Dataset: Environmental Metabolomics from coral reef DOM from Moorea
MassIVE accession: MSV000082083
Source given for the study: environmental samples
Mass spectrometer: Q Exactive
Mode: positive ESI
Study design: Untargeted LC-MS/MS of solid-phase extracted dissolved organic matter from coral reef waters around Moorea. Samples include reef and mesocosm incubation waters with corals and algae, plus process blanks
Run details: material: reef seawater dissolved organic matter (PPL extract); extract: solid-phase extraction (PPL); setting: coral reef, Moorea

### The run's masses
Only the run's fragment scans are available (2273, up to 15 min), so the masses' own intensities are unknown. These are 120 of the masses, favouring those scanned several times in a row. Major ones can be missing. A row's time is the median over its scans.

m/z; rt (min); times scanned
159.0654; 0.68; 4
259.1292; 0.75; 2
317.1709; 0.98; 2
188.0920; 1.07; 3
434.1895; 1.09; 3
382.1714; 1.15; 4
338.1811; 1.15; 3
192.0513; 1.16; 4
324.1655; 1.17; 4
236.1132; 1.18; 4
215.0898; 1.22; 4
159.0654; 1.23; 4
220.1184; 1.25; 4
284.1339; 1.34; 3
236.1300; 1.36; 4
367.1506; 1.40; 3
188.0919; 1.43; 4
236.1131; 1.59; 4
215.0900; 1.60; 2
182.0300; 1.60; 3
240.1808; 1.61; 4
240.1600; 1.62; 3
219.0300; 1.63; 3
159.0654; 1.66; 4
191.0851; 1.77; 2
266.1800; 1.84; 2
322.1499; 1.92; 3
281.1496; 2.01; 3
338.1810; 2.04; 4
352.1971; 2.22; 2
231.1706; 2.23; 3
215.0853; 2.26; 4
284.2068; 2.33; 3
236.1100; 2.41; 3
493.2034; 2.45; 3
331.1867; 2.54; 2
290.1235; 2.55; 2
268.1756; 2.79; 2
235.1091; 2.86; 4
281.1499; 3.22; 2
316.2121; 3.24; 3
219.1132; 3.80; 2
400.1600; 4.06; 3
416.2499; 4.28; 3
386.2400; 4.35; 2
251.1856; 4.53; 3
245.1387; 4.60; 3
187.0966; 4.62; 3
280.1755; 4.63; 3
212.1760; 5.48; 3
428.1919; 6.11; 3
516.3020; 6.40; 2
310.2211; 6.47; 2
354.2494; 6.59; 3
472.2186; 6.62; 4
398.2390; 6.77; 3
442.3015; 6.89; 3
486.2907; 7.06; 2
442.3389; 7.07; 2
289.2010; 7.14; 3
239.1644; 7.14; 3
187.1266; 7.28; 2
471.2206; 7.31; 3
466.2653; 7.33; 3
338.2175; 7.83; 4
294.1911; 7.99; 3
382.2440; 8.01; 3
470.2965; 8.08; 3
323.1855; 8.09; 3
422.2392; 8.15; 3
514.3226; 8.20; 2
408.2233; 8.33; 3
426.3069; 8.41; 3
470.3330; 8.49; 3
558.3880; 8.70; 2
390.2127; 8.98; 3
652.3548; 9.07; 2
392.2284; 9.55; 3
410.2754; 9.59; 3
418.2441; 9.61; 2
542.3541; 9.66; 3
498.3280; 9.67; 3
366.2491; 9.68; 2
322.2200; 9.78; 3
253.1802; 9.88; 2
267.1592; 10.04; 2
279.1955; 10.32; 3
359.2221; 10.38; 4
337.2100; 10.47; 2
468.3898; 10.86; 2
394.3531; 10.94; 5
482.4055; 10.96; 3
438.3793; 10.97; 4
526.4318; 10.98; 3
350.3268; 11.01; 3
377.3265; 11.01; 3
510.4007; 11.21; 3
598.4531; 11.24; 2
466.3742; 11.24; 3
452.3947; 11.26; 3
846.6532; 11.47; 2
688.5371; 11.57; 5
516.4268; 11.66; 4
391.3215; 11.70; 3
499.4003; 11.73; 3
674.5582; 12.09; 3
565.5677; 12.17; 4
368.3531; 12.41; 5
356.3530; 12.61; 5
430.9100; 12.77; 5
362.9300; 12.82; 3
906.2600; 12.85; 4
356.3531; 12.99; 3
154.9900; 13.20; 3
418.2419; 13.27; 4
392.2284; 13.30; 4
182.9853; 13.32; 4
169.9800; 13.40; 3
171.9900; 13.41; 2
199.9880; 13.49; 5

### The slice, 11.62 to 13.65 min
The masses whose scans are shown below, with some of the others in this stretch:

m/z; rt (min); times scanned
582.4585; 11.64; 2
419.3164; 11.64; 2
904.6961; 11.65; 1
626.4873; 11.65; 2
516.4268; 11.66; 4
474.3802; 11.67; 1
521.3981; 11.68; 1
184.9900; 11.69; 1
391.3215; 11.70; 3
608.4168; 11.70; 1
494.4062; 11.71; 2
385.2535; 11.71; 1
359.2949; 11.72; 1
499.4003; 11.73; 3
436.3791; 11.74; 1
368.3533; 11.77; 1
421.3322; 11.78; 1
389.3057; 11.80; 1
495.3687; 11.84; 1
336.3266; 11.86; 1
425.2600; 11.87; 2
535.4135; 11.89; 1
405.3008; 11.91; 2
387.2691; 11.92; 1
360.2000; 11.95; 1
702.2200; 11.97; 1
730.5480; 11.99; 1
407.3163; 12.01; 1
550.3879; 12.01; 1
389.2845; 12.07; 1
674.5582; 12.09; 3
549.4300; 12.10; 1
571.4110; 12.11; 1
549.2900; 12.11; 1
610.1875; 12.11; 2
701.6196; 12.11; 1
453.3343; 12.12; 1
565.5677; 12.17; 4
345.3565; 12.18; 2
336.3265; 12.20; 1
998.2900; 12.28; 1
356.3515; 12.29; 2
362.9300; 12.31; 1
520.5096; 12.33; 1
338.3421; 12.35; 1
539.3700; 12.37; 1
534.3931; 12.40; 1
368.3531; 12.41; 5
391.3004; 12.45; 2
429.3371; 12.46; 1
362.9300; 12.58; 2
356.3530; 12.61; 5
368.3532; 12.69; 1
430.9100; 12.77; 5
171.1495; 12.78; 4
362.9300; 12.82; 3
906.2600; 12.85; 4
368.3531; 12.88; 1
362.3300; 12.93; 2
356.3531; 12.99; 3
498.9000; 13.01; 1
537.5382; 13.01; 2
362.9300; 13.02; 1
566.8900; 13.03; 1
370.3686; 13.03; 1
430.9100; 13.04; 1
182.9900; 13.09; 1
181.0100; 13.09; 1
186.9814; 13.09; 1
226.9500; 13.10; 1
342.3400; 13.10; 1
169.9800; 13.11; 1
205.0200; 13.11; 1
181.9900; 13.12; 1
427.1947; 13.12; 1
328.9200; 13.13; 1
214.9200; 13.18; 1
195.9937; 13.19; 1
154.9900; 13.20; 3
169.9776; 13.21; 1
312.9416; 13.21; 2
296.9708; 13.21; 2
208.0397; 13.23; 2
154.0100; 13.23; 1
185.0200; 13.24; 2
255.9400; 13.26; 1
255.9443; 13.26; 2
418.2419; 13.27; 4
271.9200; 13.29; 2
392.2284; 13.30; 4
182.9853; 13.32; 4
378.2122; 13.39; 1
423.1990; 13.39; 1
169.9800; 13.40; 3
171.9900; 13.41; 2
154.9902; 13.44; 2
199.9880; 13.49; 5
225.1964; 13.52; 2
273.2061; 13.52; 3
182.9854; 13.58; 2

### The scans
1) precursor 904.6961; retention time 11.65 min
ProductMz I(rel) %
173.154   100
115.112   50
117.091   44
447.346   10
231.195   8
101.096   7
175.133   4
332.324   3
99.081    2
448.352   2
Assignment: Tentative composition C46H98NO15+.
Annotated peaks: m/z 231.195 C13H27O3+; m/z 173.154 C10H21O2+; m/z 117.091 C6H13O2+; m/z 115.112 C7H15O+; m/z 101.096 C6H13O+
Candidates for C46H94O15 [M+NH4]+, with the chance of each: CCCCOCC(C)OCC(C)OCC(C)OCC(C)OCC(C)OCC(C)OCC(C)OCC(C)OCC(C)OCC(C)OCC(C)OCC(C)OCC(C)OCC(C)O: 0.43; CCCCOC(C)COC(C)COC(C)COC(C)COC(C)COC(C)COC(C)COC(C)COC(C)COC(C)COC(C)COC(C)COC(C)COC(C)CO: 0.09; something else: 0.48

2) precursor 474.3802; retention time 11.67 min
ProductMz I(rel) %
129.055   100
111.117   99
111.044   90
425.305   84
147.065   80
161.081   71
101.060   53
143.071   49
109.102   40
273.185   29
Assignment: Likely formula C26H48O6 ([M+NH4]+, ion C26H52NO6+). This scan alone may not settle the call.
Annotated peaks: m/z 161.081 C7H13O4+; m/z 147.065 C6H11O4+; m/z 143.071 C7H11O3+; m/z 129.055 C6H9O3+; m/z 111.117 C8H15+; m/z 111.044 C6H7O2+; m/z 109.102 C8H13+; m/z 101.060 C5H9O2+

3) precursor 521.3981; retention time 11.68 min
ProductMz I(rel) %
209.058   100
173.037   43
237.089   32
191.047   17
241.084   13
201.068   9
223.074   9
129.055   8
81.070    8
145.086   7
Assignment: Fragments with one fitting formula: 145.086 C7H13O3+, 129.055 C6H9O3+, 81.070 C6H9+. Formula candidates: C28H58O6P+ 0.14. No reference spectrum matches.

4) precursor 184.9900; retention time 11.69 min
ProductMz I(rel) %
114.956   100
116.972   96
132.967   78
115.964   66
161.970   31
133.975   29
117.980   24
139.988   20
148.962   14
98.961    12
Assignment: Reads as inorganic or metal-containing ion.

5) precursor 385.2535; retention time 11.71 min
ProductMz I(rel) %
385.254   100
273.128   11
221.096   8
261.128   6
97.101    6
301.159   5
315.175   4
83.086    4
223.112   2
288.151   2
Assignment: Formula candidates: C28H33O+ 0.75. Under C28H33O+: assigned product ions: 315.175 C23H23O+, 301.159 C22H21O+, 273.128 C20H17O+, 261.128 C19H17O+, 223.112 C16H15O+, 221.096 C16H13O+, 97.101 C7H13+, 83.086 C6H11+. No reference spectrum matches.

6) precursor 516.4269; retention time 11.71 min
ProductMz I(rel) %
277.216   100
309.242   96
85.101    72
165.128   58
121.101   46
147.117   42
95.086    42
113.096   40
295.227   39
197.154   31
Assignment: Tentative composition C29H58NO6+. This ion alone may not settle the call.
Annotated peaks: m/z 277.216 C18H29O2+; m/z 197.154 C12H21O2+; m/z 165.128 C11H17O+; m/z 147.117 C11H15+; m/z 121.101 C9H13+; m/z 113.096 C7H13O+; m/z 95.086 C7H11+; m/z 85.101 C6H13+

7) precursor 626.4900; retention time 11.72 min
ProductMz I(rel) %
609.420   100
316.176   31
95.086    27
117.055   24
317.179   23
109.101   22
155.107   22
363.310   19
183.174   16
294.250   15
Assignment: Fragments with one fitting formula: 155.107 C9H15O2+, 117.055 C5H9O3+, 109.101 C8H13+, 95.086 C7H11+. No formula scored well. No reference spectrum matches.

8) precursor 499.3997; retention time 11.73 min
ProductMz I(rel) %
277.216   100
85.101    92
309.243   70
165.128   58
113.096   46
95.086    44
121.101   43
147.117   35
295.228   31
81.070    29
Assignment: Formula candidates: C29H55O6+ 0.77. If right, neutral C29H54O6, [M+H]+. Under C29H55O6+: assigned ions: 309.243 C19H33O3+, 295.228 C18H31O3+, 165.128 C11H17O+, 147.117 C11H15+, 121.101 C9H13+, 113.096 C7H13O+, 95.086 C7H11+, 85.101 C6H13+, 81.070 C6H9+. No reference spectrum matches.

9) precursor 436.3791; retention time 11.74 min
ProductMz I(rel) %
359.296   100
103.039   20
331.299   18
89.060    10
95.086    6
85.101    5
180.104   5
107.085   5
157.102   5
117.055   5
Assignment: Tentative composition C27H50NO3+.
Annotated peaks: m/z 359.296 C24H39O2+; m/z 331.299 C23H39O+; m/z 157.102 C12H13+; m/z 117.055 C5H9O3+; m/z 107.085 C8H11+; m/z 103.039 C4H7O3+; m/z 95.086 C7H11+; m/z 85.101 C6H13+

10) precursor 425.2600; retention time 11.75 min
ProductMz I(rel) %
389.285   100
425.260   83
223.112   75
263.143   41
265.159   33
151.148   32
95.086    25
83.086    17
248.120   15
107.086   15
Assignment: Fragments with one fitting formula: 151.148 C11H19+, 107.086 C8H11+, 95.086 C7H11+, 83.086 C6H11+. No formula scored well. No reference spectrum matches.

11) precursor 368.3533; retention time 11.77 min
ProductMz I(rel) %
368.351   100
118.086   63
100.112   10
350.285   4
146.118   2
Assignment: Tentative composition C23H46NO2+.
Annotated peaks: m/z 368.351 C23H46NO2+ precursor; m/z 118.086 C5H12NO2+; m/z 100.112 C6H14N+

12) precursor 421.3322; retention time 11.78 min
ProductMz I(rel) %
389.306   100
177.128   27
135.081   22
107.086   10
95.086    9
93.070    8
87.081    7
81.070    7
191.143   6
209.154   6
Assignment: Ion formula C26H45O4+; adduct and structure open.
Annotated peaks: m/z 389.306 C25H41O3+ loss of CH4O; m/z 209.154 C13H21O2+; m/z 191.143 C13H19O+; m/z 177.128 C12H17O+; m/z 135.081 C9H11O+; m/z 107.086 C8H11+; m/z 95.086 C7H11+; m/z 93.070 C7H9+; m/z 87.081 C5H11O+; m/z 81.070 C6H9+

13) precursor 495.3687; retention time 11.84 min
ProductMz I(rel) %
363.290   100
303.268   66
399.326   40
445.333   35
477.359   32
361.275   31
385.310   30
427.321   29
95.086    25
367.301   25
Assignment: Likely formula C29H50O6 ([M+H]+, ion C29H51O6+).
Annotated peaks: m/z 477.359 C29H49O5+ loss of H2O; m/z 445.333 C28H45O4+; m/z 427.321 C28H43O3+; m/z 399.326 C27H43O2+; m/z 385.310 C26H41O2+; m/z 367.301 C26H39O+; m/z 363.290 C23H39O3+; m/z 361.275 C23H37O3+; m/z 303.268 C21H35O+; m/z 95.086 C7H11+

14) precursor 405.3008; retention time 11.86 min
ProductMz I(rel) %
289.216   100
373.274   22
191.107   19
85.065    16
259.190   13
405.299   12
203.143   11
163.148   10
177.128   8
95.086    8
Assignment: Ion formula C25H41O4+; adduct and structure open.
Annotated peaks: m/z 405.299 C25H41O4+ precursor; m/z 373.274 C24H37O3+ loss of CH4O; m/z 289.216 C19H29O2+; m/z 259.190 C14H27O4+; m/z 203.143 C14H19O+; m/z 191.107 C12H15O2+; m/z 177.128 C12H17O+; m/z 163.148 C12H19+; m/z 95.086 C7H11+; m/z 85.065 C5H9O+

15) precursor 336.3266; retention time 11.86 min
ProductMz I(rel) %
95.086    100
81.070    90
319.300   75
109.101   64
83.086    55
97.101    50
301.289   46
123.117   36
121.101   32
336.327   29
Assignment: Likely formula C22H41NO ([M+H]+, ion C22H42NO+).
Annotated peaks: m/z 336.327 C22H42NO+ precursor; m/z 319.300 C22H39O+ loss of NH3; m/z 301.289 C22H37+ loss of H2O + NH3; m/z 123.117 C9H15+; m/z 121.101 C9H13+; m/z 109.101 C8H13+; m/z 97.101 C7H13+; m/z 95.086 C7H11+; m/z 83.086 C6H11+; m/z 81.070 C6H9+

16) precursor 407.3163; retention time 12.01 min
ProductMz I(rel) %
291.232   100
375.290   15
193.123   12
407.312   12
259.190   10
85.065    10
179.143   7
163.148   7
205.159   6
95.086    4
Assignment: Ion formula C25H43O4+; adduct and structure open.
Annotated peaks: m/z 407.312 C25H43O4+ precursor; m/z 375.290 C24H39O3+ loss of CH4O; m/z 291.232 C19H31O2+; m/z 259.190 C14H27O4+; m/z 205.159 C14H21O+; m/z 193.123 C12H17O2+; m/z 179.143 C12H19O+; m/z 163.148 C12H19+; m/z 95.086 C7H11+; m/z 85.065 C5H9O+

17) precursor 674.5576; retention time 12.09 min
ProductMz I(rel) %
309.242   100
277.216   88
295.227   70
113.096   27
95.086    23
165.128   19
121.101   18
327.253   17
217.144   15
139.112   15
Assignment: Ion formula C38H76NO8+; adduct and structure open.
Annotated peaks: m/z 327.253 C19H35O4+; m/z 309.242 C19H33O3+; m/z 295.227 C18H31O3+; m/z 277.216 C18H29O2+; m/z 217.144 C11H21O4+; m/z 165.128 C11H17O+; m/z 139.112 C9H15O+; m/z 121.101 C9H13+; m/z 113.096 C7H13O+; m/z 95.086 C7H11+

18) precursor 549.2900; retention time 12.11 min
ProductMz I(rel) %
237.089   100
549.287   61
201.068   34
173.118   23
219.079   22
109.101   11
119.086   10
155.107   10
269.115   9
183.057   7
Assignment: Fragments with one fitting formula: 173.118 C9H17O3+, 155.107 C9H15O2+, 119.086 C9H11+, 109.101 C8H13+. No formula scored well. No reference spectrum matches.

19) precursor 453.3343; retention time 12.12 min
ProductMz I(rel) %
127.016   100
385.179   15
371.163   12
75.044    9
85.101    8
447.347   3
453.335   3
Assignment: Fragments with one fitting formula: 85.101 C6H13+, 75.044 C3H7O2+. Formula candidates: C23H50O6P+ 0.42. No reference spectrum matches.

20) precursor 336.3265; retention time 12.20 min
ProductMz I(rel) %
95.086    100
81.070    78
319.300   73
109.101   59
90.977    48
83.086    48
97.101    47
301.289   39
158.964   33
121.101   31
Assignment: Likely formula C22H41NO ([M+H]+, ion C22H42NO+).
Annotated peaks: m/z 319.300 C22H39O+ loss of NH3; m/z 301.289 C22H37+ loss of H2O + NH3; m/z 121.101 C9H13+; m/z 109.101 C8H13+; m/z 97.101 C7H13+; m/z 95.086 C7H11+; m/z 83.086 C6H11+; m/z 81.070 C6H9+

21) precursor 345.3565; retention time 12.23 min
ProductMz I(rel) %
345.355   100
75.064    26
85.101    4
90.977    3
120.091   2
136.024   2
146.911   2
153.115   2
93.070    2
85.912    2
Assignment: Fragments with one fitting formula: 93.070 C7H9+, 85.101 C6H13+. No formula scored well. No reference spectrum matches.

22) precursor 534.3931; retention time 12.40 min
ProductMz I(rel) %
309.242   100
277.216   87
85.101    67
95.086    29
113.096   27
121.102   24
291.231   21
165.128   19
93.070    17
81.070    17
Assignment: Fragments with one fitting formula: 165.128 C11H17O+, 113.096 C7H13O+, 95.086 C7H11+, 93.070 C7H9+, 85.101 C6H13+, 81.070 C6H9+. No formula scored well. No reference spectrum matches.

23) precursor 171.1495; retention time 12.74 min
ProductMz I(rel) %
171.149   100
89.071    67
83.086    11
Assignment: Likely formula C9H18N2O ([M+H]+, ion C9H19N2O+).
Annotated peaks: m/z 171.149 C9H19N2O+ precursor; m/z 89.071 C3H9N2O+ loss of C6H10; m/z 83.086 C6H11+ loss of C3H8N2O

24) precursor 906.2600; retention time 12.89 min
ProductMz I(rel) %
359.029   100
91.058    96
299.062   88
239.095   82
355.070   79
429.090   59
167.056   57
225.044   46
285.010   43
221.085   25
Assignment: Reads as siloxane background ion.

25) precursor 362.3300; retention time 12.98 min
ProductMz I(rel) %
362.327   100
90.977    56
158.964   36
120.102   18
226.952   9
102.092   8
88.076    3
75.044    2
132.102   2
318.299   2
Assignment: Fragments with one fitting formula: 120.102 C5H14NO2+, 102.092 C5H12NO+, 88.076 C4H10NO+. No formula scored well. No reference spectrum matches.

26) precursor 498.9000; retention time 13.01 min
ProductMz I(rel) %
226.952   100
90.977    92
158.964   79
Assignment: Reads as salt cluster ion.

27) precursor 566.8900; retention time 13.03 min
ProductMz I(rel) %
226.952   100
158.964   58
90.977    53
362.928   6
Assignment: Reads as salt cluster ion.

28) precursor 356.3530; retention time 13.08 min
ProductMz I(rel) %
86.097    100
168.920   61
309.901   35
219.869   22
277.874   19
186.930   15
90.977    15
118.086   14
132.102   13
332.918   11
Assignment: Tentative composition C22H46NO2+.

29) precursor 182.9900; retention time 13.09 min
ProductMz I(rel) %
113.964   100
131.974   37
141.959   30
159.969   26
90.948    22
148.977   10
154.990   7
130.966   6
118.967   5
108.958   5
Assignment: Reads as inorganic or metal-containing ion.

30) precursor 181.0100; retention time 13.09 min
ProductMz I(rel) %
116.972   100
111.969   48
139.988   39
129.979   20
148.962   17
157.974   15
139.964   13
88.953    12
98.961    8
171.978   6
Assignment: Reads as inorganic or metal-containing ion.

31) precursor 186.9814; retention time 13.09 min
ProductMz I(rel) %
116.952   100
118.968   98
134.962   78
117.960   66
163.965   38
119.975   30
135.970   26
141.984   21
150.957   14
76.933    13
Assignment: Reads as inorganic or metal-containing ion.

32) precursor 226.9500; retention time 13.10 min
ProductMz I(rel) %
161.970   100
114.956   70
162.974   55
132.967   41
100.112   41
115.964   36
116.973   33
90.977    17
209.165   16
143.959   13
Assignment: Reads as salt cluster ion.

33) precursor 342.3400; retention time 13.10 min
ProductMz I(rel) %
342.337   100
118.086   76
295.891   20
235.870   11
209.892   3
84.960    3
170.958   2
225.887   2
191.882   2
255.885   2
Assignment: Tentative composition C21H44NO2+.
Annotated peaks: m/z 342.337 C21H44NO2+ precursor; m/z 118.086 C5H12NO2+

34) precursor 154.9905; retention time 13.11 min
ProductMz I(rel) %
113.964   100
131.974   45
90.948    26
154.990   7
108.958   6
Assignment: Reads as inorganic or metal-containing ion.

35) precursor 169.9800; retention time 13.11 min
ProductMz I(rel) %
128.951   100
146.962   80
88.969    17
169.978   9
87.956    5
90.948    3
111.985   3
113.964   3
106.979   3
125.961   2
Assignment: Reads as inorganic or metal-containing ion.

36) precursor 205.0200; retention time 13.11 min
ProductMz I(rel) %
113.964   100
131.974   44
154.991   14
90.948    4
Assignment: Reads as inorganic or metal-containing ion.

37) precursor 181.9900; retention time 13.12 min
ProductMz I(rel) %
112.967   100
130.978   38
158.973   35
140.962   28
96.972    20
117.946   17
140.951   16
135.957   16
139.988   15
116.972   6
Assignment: Reads as inorganic or metal-containing ion.

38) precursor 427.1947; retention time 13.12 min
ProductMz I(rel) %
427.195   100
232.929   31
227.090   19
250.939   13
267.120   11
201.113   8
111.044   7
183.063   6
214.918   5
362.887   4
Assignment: Ion formula C19H32NaO9+; adduct and structure open. This ion alone may not settle the call.

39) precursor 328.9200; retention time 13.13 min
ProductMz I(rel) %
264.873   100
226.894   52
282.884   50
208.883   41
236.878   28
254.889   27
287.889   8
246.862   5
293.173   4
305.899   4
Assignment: Reads as inorganic or metal-containing ion.

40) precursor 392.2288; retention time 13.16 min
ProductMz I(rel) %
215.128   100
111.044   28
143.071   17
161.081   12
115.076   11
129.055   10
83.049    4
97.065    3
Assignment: Likely formula C18H30O8 ([M+NH4]+, ion C18H34NO8+).
Annotated peaks: m/z 215.128 C11H19O4+; m/z 161.081 C7H13O4+; m/z 143.071 C7H11O3+; m/z 129.055 C6H9O3+; m/z 115.076 C6H11O2+; m/z 111.044 C6H7O2+
Candidates for C18H30O8 [M+NH4]+, with the chance of each: COC(=O)CCCCC(=O)OCCCCOC(=O)CCCCC(=O)OC: 0.16; something else: 0.84

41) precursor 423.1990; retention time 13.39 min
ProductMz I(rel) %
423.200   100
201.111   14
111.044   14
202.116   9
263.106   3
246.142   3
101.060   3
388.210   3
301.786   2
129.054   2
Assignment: Ion formula C20H32NaO8+; adduct and structure open. This ion alone may not settle the call.

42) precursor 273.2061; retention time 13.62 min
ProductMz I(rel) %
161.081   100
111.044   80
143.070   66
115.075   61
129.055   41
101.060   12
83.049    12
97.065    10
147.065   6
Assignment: Likely formula C15H28O4 ([M+H]+, ion C15H29O4+). Likely class: Fatty Acyls.
Annotated peaks: m/z 161.081 C7H13O4+; m/z 147.065 C6H11O4+; m/z 143.070 C7H11O3+; m/z 129.055 C6H9O3+; m/z 115.075 C6H11O2+; m/z 111.044 C6H7O2+; m/z 101.060 C5H9O2+; m/z 97.065 C6H9O+; m/z 83.049 C5H7O+

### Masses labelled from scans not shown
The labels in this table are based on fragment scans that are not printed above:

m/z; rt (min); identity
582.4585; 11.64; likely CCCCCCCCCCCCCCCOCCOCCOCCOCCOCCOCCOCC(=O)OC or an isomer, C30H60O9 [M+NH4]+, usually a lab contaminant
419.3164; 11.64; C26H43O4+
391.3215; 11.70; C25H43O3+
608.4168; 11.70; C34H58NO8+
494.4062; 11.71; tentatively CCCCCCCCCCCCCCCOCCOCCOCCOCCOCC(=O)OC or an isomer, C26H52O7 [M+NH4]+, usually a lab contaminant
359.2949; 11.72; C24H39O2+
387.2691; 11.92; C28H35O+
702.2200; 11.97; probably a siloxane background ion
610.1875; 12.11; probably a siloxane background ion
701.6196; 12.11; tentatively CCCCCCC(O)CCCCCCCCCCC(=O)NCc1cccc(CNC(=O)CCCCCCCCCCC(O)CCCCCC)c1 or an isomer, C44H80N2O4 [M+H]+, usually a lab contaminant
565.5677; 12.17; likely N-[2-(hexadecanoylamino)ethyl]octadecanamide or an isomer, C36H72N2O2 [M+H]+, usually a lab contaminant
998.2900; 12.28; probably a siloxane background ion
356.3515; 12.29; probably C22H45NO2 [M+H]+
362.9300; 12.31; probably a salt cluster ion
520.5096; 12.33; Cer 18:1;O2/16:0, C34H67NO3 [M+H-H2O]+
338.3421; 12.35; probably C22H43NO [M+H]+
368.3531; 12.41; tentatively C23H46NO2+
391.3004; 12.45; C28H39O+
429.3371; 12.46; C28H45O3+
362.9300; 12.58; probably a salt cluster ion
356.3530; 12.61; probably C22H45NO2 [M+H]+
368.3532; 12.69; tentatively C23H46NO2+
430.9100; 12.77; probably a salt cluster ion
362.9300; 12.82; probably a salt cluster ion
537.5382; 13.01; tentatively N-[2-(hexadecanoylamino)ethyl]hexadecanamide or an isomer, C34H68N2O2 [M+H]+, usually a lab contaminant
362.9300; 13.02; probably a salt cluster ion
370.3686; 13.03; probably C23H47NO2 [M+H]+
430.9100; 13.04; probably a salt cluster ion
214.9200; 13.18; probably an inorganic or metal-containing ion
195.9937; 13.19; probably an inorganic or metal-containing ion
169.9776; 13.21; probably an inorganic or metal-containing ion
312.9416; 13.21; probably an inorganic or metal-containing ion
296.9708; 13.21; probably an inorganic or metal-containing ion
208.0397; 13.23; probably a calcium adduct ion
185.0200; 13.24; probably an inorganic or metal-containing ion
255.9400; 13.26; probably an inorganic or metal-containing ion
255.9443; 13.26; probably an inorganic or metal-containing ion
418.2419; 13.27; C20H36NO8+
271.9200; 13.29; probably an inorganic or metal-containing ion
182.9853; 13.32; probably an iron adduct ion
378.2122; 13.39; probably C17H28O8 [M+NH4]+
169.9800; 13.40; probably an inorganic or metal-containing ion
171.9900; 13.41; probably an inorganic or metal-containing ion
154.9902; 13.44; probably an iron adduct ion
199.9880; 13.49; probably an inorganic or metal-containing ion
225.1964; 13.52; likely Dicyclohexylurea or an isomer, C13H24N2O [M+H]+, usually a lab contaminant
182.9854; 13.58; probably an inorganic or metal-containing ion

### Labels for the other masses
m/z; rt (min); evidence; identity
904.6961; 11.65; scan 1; tentatively C46H98NO15+
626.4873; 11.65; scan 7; unknown
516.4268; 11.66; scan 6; tentatively C29H58NO6+
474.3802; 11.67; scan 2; probably C26H48O6 [M+NH4]+
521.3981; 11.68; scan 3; unknown
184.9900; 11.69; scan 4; probably an inorganic or metal-containing ion
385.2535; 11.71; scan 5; unknown
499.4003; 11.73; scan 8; unknown
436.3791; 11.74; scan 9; tentatively C27H50NO3+
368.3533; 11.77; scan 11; tentatively C23H46NO2+
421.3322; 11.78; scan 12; C26H45O4+
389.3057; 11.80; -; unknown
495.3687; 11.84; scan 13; probably C29H50O6 [M+H]+
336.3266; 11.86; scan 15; probably C22H41NO [M+H]+
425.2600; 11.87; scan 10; unknown
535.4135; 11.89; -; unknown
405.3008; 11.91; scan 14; C25H41O4+
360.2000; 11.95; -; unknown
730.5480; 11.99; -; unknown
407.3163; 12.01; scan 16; C25H43O4+
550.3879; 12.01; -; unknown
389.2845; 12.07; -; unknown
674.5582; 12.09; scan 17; C38H76NO8+
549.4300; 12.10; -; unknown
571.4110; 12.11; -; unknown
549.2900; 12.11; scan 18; unknown
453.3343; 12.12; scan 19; unknown
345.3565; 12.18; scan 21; unknown
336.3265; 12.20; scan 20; probably C22H41NO [M+H]+
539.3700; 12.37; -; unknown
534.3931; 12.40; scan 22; unknown
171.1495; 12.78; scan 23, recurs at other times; probably C9H18N2O [M+H]+ (perhaps background, or a peak's tail)
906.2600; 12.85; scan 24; probably a siloxane background ion
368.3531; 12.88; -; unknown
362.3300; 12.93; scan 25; unknown
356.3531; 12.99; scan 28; tentatively C22H46NO2+
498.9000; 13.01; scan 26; probably a salt cluster ion
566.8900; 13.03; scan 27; probably a salt cluster ion
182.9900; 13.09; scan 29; probably an inorganic or metal-containing ion
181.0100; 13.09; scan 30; probably an inorganic or metal-containing ion
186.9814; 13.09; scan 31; probably an inorganic or metal-containing ion
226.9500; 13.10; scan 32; probably a salt cluster ion
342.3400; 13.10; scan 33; tentatively C21H44NO2+
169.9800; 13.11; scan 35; probably an inorganic or metal-containing ion
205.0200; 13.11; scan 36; probably an inorganic or metal-containing ion
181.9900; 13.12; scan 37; probably an inorganic or metal-containing ion
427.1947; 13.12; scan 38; probably C19H32NaO9+
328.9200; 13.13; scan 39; probably an inorganic or metal-containing ion
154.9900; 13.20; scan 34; probably an inorganic or metal-containing ion
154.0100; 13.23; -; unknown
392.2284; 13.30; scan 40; probably C18H30O8 [M+NH4]+
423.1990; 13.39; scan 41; probably C20H32NaO8+
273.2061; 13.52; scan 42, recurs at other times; probably C15H28O4 [M+H]+ (perhaps background, or a peak's tail)